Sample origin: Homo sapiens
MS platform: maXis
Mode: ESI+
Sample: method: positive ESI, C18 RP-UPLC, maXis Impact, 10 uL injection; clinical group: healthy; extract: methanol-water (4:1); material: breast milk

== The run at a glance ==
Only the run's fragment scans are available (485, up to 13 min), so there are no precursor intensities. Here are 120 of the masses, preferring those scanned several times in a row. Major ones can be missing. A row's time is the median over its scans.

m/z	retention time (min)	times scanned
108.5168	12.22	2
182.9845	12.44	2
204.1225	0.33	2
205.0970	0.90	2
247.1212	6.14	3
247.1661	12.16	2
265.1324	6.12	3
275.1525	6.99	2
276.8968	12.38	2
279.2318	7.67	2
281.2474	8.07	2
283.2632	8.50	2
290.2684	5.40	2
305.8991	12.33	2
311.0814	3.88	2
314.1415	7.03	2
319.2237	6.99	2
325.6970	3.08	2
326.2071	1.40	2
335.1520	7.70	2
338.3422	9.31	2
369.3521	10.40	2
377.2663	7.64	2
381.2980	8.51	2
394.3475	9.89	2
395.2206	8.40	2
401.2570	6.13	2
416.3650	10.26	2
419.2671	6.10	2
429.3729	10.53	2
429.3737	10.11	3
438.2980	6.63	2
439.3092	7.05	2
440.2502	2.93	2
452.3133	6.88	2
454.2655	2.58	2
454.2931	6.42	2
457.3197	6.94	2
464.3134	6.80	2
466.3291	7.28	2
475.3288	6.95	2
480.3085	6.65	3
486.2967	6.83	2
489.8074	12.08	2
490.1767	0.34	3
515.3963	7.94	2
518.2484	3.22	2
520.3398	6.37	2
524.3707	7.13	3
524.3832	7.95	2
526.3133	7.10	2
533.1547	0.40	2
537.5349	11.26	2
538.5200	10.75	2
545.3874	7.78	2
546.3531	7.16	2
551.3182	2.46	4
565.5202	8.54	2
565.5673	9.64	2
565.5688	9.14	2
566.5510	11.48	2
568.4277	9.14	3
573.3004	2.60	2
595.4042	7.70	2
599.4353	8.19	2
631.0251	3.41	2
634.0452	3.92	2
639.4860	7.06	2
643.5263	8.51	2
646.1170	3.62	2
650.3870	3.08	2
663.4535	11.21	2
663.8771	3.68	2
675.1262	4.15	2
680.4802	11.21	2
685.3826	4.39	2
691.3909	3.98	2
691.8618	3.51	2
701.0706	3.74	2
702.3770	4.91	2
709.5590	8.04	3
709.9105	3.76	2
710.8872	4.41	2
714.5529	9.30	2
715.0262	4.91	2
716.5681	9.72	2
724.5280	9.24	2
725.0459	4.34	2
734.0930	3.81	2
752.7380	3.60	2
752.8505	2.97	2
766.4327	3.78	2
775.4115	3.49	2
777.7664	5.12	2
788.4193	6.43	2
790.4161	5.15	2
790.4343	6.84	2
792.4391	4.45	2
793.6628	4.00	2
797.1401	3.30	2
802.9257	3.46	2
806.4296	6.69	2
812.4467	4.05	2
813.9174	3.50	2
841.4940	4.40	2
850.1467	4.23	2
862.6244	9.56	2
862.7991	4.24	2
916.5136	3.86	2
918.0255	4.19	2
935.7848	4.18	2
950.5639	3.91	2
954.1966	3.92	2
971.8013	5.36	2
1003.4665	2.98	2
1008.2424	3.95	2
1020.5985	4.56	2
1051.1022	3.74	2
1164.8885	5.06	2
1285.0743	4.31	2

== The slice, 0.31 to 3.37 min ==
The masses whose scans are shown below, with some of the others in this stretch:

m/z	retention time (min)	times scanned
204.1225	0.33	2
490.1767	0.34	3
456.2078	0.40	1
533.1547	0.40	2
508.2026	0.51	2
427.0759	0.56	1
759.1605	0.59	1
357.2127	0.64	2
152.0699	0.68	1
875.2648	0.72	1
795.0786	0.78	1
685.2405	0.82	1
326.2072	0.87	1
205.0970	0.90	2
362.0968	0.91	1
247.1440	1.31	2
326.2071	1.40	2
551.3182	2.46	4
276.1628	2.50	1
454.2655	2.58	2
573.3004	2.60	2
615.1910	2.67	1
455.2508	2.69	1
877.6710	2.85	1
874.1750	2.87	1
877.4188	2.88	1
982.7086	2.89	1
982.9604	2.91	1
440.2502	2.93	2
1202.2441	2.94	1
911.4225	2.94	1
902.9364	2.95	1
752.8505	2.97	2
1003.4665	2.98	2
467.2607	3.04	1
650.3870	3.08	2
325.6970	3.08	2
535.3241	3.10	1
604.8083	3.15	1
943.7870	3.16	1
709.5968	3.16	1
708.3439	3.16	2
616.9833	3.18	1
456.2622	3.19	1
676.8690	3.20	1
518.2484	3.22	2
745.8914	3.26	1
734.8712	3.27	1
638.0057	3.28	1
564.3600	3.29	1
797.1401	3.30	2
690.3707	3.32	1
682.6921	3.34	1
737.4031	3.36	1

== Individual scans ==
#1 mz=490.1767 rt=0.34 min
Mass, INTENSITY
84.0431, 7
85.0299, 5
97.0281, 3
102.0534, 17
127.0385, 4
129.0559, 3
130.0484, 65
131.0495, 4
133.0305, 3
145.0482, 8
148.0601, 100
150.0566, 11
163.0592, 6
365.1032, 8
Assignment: Probably not a sample metabolite as such: magnesium adduct ion, MgC17H30N4O11+. (p = 0.56)

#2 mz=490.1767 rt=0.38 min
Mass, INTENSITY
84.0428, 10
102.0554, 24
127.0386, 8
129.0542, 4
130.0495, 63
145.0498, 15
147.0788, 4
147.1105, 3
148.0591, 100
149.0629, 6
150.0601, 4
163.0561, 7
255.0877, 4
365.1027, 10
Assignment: Probably not a sample metabolite as such: magnesium adduct ion, MgC17H30N4O11+. (p = 0.56)

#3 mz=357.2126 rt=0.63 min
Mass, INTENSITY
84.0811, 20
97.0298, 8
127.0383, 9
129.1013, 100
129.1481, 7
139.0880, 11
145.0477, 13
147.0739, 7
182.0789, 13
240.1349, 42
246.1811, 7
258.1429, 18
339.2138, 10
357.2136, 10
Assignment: Likely formula C16H28N4O5 ([M+H]+, ion C16H29N4O5+). A better scan would help confirm this. (p = 0.71).
Assigned peaks:
- 84.0811 = C5H10N+
- 127.0383 = C6H7O3+
- 129.1013 = C6H13N2O+
- 182.0789 = C7H10N4O2+•
- 240.1349 = C13H20O4+•
- 246.1811 = C11H24N3O3+ (loss of C5H5NO2)
- 258.1429 = C11H20N3O4+ (loss of C5H9NO)
- 357.2136 = precursor

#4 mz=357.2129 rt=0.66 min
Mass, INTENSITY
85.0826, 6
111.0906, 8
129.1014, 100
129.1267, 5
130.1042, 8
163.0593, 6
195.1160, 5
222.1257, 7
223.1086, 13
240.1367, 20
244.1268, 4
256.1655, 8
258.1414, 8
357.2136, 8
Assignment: Composition C16H29N4O5+; not identified further. (p = 0.97).
Chance of each structure:
- Glu-Lys-Val, CC(C)C(NC(=O)C(CCCCN)NC(=O)C(N)CCC(=O)O)C(=O)O as [M+H-H2O]+: 17%
- CC(C)C(NC(=O)C(CCCCN)NC(=O)C1CCC(=O)N1)C(=O)O as [M+H]+ (in silico): 11%
- not listed: 72%
Assigned peaks:
- 111.0906 = C6H11N2+
- 129.1014 = C6H13N2O+
- 129.1267 = C8H17O+
- 163.0593 = C6H11O5+ (loss of C10H18N4)
- 240.1367 = C14H16N4+•
- 256.1655 = C12H22N3O3+ (loss of C4H7NO2)
- 357.2136 = precursor

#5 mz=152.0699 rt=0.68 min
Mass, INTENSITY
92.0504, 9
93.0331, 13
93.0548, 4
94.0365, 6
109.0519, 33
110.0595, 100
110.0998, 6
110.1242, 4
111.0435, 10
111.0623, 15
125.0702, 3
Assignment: C8H9NO2, seen as [M+H]+; assigned to Acetaminophen, CC(=O)Nc1ccc(O)cc1. (p = 0.95).
Chance of each structure for C8H9NO2 [M+H]+:
- Acetaminophen, CC(=O)Nc1ccc(O)cc1: 95%
- not listed: 5%
Assigned peaks:
- 93.0331 = C6H5O+ (loss of C2H5NO)
- 109.0519 = C6H7NO+•
- 110.0595 = C6H8NO+ (loss of C2H2O)
- 111.0435 = C6H7O2+ (loss of C2H3N)

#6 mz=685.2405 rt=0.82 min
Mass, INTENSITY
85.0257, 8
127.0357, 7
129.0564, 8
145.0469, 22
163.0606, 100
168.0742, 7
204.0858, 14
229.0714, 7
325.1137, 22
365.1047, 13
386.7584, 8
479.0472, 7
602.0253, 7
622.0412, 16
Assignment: Composition C24H45O22+; not identified further. (p = 0.97).
Assigned peaks:
- 163.0606 = C6H11O5+
- 325.1137 = C12H21O10+

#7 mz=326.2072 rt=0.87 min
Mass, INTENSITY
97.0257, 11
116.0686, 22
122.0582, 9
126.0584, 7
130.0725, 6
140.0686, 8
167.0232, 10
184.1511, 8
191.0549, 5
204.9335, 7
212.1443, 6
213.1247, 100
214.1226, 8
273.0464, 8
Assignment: Likely formula C16H27N3O4 ([M+H]+, ion C16H28N3O4+). (p = 0.90).
Chance of each structure for C16H27N3O4 [M+H]+:
- Ile-Pro-Pro, CCC(C)C(N)C(=O)N1CCCC1C(=O)N1CCCC1C(=O)O: 30%
- Leu-Pro-Pro, CC(C)CC(N)C(=O)N1CCCC1C(=O)N1CCCC1C(=O)O: 25%
- not listed: 45%
Assigned peaks:
- 213.1247 = C13H15N3+•
- 214.1226 = C14H16NO+

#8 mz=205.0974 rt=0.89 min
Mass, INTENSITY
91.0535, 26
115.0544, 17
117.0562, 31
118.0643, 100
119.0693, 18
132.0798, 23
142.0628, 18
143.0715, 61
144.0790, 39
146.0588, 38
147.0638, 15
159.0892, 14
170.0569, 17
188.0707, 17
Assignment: Likely formula C11H12N2O2 ([M+H]+, ion C11H13N2O2+). A better scan would help confirm this. (p = 0.92).
Assigned peaks:
- 91.0535 = C7H7+ (loss of C4H6N2O2)
- 115.0544 = C9H7+ (loss of C2H6N2O2)
- 117.0562 = C8H7N+•
- 118.0643 = C8H8N+ (loss of C3H5NO2)
- 132.0798 = C9H10N+ (loss of C2H3NO2)
- 143.0715 = C10H9N+•
- 146.0588 = C9H8NO+ (loss of C2H5NO)
- 188.0707 = C11H10NO2+ (loss of NH3)

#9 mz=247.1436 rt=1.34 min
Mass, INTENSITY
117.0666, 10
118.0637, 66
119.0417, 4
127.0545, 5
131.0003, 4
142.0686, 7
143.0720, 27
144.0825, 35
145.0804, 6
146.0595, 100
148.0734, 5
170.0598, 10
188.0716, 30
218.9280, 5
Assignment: Composition C14H19N2O2+; not identified further. A better scan would help confirm this.

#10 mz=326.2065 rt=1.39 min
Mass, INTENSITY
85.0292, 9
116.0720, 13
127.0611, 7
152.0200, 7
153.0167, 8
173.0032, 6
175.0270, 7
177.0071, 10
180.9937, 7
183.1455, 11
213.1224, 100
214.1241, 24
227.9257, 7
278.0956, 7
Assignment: Likely formula C16H27N3O4 ([M+H]+, ion C16H28N3O4+). (p = 0.80).
Chance of each structure for C16H27N3O4 [M+H]+:
- Ile-Pro-Pro, CCC(C)C(N)C(=O)N1CCCC1C(=O)N1CCCC1C(=O)O: 40%
- Leu-Pro-Pro, CC(C)CC(N)C(=O)N1CCCC1C(=O)N1CCCC1C(=O)O: 32%
- not listed: 28%
Assigned peaks:
- 213.1224 = C10H17N2O3+ (loss of C6H11NO)

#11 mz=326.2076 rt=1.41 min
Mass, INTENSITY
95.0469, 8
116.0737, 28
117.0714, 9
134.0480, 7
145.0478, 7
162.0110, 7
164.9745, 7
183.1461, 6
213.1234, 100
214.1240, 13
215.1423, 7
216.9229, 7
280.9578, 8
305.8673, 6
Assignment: Best ion formula, uncertain: C16H28N3O4+. (p = 0.66).
Chance of each structure for C16H27N3O4 [M+H]+:
- Ile-Pro-Pro, CCC(C)C(N)C(=O)N1CCCC1C(=O)N1CCCC1C(=O)O: 30%
- Leu-Pro-Pro, CC(C)CC(N)C(=O)N1CCCC1C(=O)N1CCCC1C(=O)O: 26%
- not listed: 44%
Assigned peaks:
- 213.1234 = C10H17N2O3+ (loss of C6H11NO)
- 215.1423 = C15H19O+

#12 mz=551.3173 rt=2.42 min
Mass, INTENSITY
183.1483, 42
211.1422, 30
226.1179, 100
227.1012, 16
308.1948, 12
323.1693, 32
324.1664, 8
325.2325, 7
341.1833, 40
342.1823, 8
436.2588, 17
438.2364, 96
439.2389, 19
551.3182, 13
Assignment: Likely formula C26H42N6O7 ([M+H]+, ion C26H43N6O7+). (p = 0.97).
Chance of each structure for C26H42N6O7 [M+H]+:
- CCC(C)C(N)C(=O)N1CCCC1C(=O)N1CCCC1C(=O)NC(CCC(N)=O)C(=O)N1CCCC1C(=O)O (in silico): 8%
- CC(C)CC(N)C(=O)N1CCCC1C(=O)N1CCCC1C(=O)NC(CCC(N)=O)C(=O)N1CCCC1C(=O)O (in silico): 4%
- not listed: 88%
Assigned peaks:
- 183.1483 = C10H19N2O+
- 211.1422 = C9H17N5O+•
- 227.1012 = C10H15N2O4+
- 323.1693 = C15H23N4O4+
- 324.1664 = C14H22N5O4+
- 436.2588 = C24H32N6O2+•
- 438.2364 = C25H32N3O4+
- 551.3182 = precursor

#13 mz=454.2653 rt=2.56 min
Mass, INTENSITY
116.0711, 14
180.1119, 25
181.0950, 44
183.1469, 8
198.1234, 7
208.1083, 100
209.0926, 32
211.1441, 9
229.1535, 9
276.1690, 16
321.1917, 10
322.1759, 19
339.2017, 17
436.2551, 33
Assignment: Likely formula C21H35N5O6 ([M+H]+, ion C21H36N5O6+). (p = 0.93).
Chance of each structure for C21H35N5O6 [M+H]+:
- CC(C)CC(NC(=O)C1CCCN1C(=O)C(N)CCC(N)=O)C(=O)N1CCCC1C(=O)O (in silico): 9%
- CCC(C)C(NC(=O)C1CCCN1C(=O)C(N)CCC(N)=O)C(=O)N1CCCC1C(=O)O (in silico): 5%
- not listed: 86%
Assigned peaks:
- 116.0711 = C5H10NO2+
- 180.1119 = C9H14N3O+
- 181.0950 = C7H11N5O+•
- 198.1234 = C9H16N3O2+
- 208.1083 = C10H14N3O2+
- 211.1441 = C11H19N2O2+
- 229.1535 = C11H21N2O3+
- 276.1690 = C15H22N3O2+ (loss of C6H14N2O4)
- 321.1917 = C16H25N4O3+ (loss of C5H11NO3)
- 322.1759 = C16H24N3O4+ (loss of C5H12N2O2)
- 339.2017 = C16H27N4O4+ (loss of C5H9NO2)
- 436.2551 = C21H34N5O5+ (loss of H2O)

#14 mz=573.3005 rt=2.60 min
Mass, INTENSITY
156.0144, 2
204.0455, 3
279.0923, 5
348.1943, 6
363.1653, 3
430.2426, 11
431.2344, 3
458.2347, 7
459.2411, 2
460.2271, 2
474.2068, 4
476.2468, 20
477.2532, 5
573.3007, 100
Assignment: Best ion formula, uncertain: C26H42N6NaO7+. (p = 0.54).
Chance of each structure for C26H42N6O7 [M+Na]+:
- CCC(C)C(NC(=O)C1CCCN1C(=O)C(CCC(N)=O)NC(=O)C1CCCN1)C(=O)N1CCCC1C(=O)O: 21%
- not listed: 79%
Assigned peaks:
- 348.1943 = C23H26NO2+
- 458.2347 = C21H33N5NaO5+ (loss of C5H9NO2)
- 474.2068 = C21H31N4NaO7+•
- 477.2532 = C21H36N5NaO6+•
- 573.3007 = precursor

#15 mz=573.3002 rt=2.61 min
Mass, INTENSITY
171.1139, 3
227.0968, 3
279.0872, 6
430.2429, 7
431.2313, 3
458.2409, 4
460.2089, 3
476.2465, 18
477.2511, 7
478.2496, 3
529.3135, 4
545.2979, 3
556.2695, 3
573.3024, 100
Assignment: Likely formula C26H42N6O7 ([M+Na]+, ion C26H42N6NaO7+). Another ion of the same compound would help confirm this. (p = 0.85).
Assigned peaks:
- 460.2089 = C23H30N3O7+
- 476.2465 = C21H35N5NaO6+ (loss of C5H7NO)
- 573.3024 = precursor

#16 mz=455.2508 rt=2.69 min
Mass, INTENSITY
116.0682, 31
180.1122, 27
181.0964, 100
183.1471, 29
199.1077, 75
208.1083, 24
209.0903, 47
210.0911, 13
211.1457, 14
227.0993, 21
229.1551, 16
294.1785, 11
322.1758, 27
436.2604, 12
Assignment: Likely formula C21H34N4O7 ([M+H]+, ion C21H35N4O7+). (p = 0.95).
Chance of each structure for C21H34N4O7 [M+H]+:
- CC(C)CC(NC(=O)C1CCCN1C(=O)C(N)CCC(=O)O)C(=O)N1CCCC1C(=O)O (in silico): 13%
- CCC(C)C(NC(=O)C1CCCN1C(=O)C(N)CCC(=O)O)C(=O)N1CCCC1C(=O)O (in silico): 7%
- not listed: 80%
Assigned peaks:
- 180.1122 = C9H14N3O+
- 181.0964 = C9H13N2O2+
- 199.1077 = C9H15N2O3+
- 208.1083 = C10H14N3O2+
- 229.1551 = C11H21N2O3+
- 322.1758 = C16H24N3O4+ (loss of C5H11NO3)

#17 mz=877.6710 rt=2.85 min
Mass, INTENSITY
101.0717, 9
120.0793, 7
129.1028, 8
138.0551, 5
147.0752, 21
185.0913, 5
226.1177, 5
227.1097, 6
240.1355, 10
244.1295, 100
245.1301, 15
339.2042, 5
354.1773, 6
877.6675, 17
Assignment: Low-mass fragments fit 147.0752 C5H11N2O3+, 138.0551 C7H8NO2+.

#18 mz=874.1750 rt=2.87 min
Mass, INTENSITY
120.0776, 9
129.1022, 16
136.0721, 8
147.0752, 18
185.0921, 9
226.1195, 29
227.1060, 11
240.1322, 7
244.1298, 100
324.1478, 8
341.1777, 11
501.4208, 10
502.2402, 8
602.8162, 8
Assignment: Low-mass fragments fit 147.0752 C5H11N2O3+, 129.1022 C6H13N2O+.

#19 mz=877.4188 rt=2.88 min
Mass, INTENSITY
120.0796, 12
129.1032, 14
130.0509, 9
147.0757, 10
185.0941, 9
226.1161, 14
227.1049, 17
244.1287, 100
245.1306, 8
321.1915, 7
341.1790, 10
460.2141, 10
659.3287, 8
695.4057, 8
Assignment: Low-mass fragments fit 147.0757 C5H11N2O3+, 120.0796 C8H10N+.

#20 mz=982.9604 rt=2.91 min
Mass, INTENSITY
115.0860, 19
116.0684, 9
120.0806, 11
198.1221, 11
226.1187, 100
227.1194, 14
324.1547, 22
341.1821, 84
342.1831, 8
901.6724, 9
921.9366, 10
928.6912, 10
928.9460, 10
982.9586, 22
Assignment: Low-mass fragments fit 120.0806 C8H10N+, 115.0860 C5H11N2O+.

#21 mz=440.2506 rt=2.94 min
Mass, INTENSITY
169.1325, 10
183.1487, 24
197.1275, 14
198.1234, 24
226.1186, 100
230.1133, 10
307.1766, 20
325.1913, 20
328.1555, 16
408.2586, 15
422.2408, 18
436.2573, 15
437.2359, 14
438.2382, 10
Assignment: Best ion formula, uncertain: C20H34N5O6+. This spectrum alone may not be enough to confirm it. (p = 0.64).
Chance of each structure for C20H33N5O6 [M+H]+:
- CC(C)CC(NC(=O)C1CCCN1C(=O)CN)C(=O)NCC(=O)N1CCCC1C(=O)O: 21%
- CCC(C)C(NC(=O)C1CCCN1C(=O)CN)C(=O)NCC(=O)N1CCCC1C(=O)O: 8%
- not listed: 71%
Assigned peaks:
- 169.1325 = C9H17N2O+
- 183.1487 = C10H19N2O+
- 197.1275 = C10H17N2O2+
- 198.1234 = C9H16N3O2+
- 230.1133 = C9H16N3O4+
- 307.1766 = C15H23N4O3+ (loss of C5H11NO3)
- 422.2408 = C20H32N5O5+ (loss of H2O)

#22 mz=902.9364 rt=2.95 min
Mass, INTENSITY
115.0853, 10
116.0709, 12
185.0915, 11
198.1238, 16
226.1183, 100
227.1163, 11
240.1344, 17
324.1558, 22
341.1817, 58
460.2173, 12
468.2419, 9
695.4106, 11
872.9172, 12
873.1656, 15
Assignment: Low-mass fragments fit 116.0709 C5H10NO2+.

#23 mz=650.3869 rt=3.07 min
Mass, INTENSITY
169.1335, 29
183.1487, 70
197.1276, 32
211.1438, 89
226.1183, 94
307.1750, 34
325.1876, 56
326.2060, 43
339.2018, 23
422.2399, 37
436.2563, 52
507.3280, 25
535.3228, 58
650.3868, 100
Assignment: Likely formula C31H51N7O8 ([M+H]+, ion C31H52N7O8+). (p = 0.99).
Chance of each structure for C31H51N7O8 [M+H]+:
- CCC(C)C(NC(=O)C1CCCN1C(=O)C(CCC(N)=O)NC(=O)C1CCCN1C(=O)C(N)C(C)C)C(=O)N1CCCC1C(=O)O (in silico): 7%
- CC(C)CC(NC(=O)C1CCCN1C(=O)C(CCC(N)=O)NC(=O)C1CCCN1C(=O)C(N)C(C)C)C(=O)N1CCCC1C(=O)O (in silico): 4%
- not listed: 89%
Assigned peaks:
- 169.1335 = C9H17N2O+
- 183.1487 = C10H19N2O+
- 197.1276 = C10H17N2O2+
- 211.1438 = C11H19N2O2+
- 326.2060 = C16H28N3O4+
- 650.3868 = precursor

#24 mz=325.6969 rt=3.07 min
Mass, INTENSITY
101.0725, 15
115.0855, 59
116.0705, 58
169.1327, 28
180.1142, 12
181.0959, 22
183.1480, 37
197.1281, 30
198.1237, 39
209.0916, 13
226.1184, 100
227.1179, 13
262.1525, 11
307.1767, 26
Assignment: Low-mass fragments fit 116.0705 C5H10NO2+, 115.0855 C5H11N2O+.

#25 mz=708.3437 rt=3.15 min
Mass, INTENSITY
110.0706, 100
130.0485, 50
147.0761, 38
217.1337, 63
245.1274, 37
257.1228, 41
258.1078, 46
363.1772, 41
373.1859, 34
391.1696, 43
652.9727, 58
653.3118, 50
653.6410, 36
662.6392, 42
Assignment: Low-mass fragments fit 147.0761 C5H11N2O3+, 110.0706 C5H8N3+. Commonly read as 110.0706 (histidine immonium), though other structures fit.

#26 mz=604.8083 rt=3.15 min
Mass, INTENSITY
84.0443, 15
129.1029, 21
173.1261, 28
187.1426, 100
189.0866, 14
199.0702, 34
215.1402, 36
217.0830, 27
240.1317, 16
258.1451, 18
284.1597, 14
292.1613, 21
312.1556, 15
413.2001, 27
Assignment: Low-mass fragments fit 84.0443 C4H6NO+.

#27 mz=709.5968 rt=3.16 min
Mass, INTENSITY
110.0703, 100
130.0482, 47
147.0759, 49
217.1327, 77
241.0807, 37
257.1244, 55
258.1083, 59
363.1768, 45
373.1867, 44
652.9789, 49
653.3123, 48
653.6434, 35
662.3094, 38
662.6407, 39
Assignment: Low-mass fragments fit 147.0759 C5H11N2O3+, 110.0703 C5H8N3+. Commonly read as 110.0703 (histidine immonium), though other structures fit.

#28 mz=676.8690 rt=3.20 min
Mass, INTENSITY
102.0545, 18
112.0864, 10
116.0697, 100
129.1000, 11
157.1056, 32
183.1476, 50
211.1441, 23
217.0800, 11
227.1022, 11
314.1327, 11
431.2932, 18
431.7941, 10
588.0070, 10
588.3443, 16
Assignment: Low-mass fragments fit 116.0697 C5H10NO2+, 112.0864 C5H10N3+, 102.0545 C4H8NO2+.

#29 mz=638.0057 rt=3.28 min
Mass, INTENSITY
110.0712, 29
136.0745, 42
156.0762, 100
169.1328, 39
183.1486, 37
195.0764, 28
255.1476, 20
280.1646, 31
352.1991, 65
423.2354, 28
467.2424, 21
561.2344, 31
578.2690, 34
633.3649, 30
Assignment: Low-mass fragments fit 156.0762 C6H10N3O2+.

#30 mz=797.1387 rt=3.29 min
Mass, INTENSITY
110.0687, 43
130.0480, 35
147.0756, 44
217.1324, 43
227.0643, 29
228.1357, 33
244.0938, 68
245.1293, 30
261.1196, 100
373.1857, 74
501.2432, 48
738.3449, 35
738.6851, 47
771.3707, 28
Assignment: Low-mass fragments fit 147.0756 C5H11N2O3+.

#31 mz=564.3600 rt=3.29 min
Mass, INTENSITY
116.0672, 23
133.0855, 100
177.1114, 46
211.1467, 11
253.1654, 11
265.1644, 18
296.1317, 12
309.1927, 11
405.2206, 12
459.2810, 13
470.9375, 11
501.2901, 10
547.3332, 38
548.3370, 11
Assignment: [M+NH4]+ of C24H50O13, probably dodecaethylene glycol, OCCOCCOCCOCCOCCOCCOCCOCCOCCOCCOCCOCCO. (p = 0.85).
Chance of each structure for C24H50O13 [M+NH4]+:
- dodecaethylene glycol, OCCOCCOCCOCCOCCOCCOCCOCCOCCOCCOCCOCCO: 85%
- not listed: 15%
Assigned peaks:
- 133.0855 = C6H13O3+
- 177.1114 = C8H17O4+
- 211.1467 = C16H19+
- 253.1654 = C14H23NO3+•
- 265.1644 = C12H25O6+
- 296.1317 = C11H22NO8+
- 309.1927 = C17H27NO4+•
- 501.2901 = C22H45O12+
- 547.3332 = C24H51O13+ (loss of NH3)

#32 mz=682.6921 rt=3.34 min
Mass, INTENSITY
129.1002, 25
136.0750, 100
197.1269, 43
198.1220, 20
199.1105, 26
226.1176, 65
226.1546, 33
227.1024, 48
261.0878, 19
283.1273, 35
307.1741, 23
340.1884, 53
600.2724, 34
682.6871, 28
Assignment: No confident match or formula.

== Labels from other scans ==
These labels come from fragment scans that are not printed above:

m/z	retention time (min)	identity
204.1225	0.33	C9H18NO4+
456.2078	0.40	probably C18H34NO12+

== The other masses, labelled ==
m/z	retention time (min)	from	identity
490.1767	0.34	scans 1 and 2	probably a magnesium adduct ion
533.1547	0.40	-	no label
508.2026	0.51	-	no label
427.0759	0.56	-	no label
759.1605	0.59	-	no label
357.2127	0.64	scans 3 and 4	probably C16H28N4O5 [M+H]+
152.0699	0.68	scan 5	Acetaminophen, C8H9NO2 [M+H]+
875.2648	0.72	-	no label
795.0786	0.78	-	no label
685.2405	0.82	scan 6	C24H45O22+
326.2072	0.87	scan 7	probably C16H27N3O4 [M+H]+
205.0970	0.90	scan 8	probably C11H12N2O2 [M+H]+
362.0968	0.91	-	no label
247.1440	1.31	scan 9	probably C14H19N2O2+
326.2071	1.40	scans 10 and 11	probably C16H27N3O4 [M+H]+
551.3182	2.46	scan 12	probably C26H42N6O7 [M+H]+
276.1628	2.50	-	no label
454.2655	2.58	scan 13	probably C21H35N5O6 [M+H]+
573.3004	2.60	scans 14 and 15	probably C26H42N6O7 [M+Na]+
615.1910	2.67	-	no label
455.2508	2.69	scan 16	probably C21H34N4O7 [M+H]+
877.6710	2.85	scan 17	no label
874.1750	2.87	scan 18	no label
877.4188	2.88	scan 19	no label
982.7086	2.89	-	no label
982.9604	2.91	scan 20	no label
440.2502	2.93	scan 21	tentatively C20H34N5O6+
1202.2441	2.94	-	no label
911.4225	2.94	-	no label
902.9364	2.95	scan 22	no label
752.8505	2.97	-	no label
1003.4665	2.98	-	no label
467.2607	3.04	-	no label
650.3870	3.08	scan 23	probably C31H51N7O8 [M+H]+
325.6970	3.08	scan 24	no label
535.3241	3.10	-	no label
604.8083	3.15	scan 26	no label
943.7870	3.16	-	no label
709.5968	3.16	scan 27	no label
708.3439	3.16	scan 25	no label
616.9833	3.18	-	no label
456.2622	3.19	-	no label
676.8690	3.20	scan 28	no label
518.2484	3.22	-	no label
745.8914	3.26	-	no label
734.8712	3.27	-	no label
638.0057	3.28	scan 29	no label
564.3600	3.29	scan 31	likely dodecaethylene glycol, C24H50O13 [M+NH4]+, usually a lab contaminant
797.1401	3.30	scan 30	no label
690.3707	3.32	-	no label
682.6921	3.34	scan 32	no label
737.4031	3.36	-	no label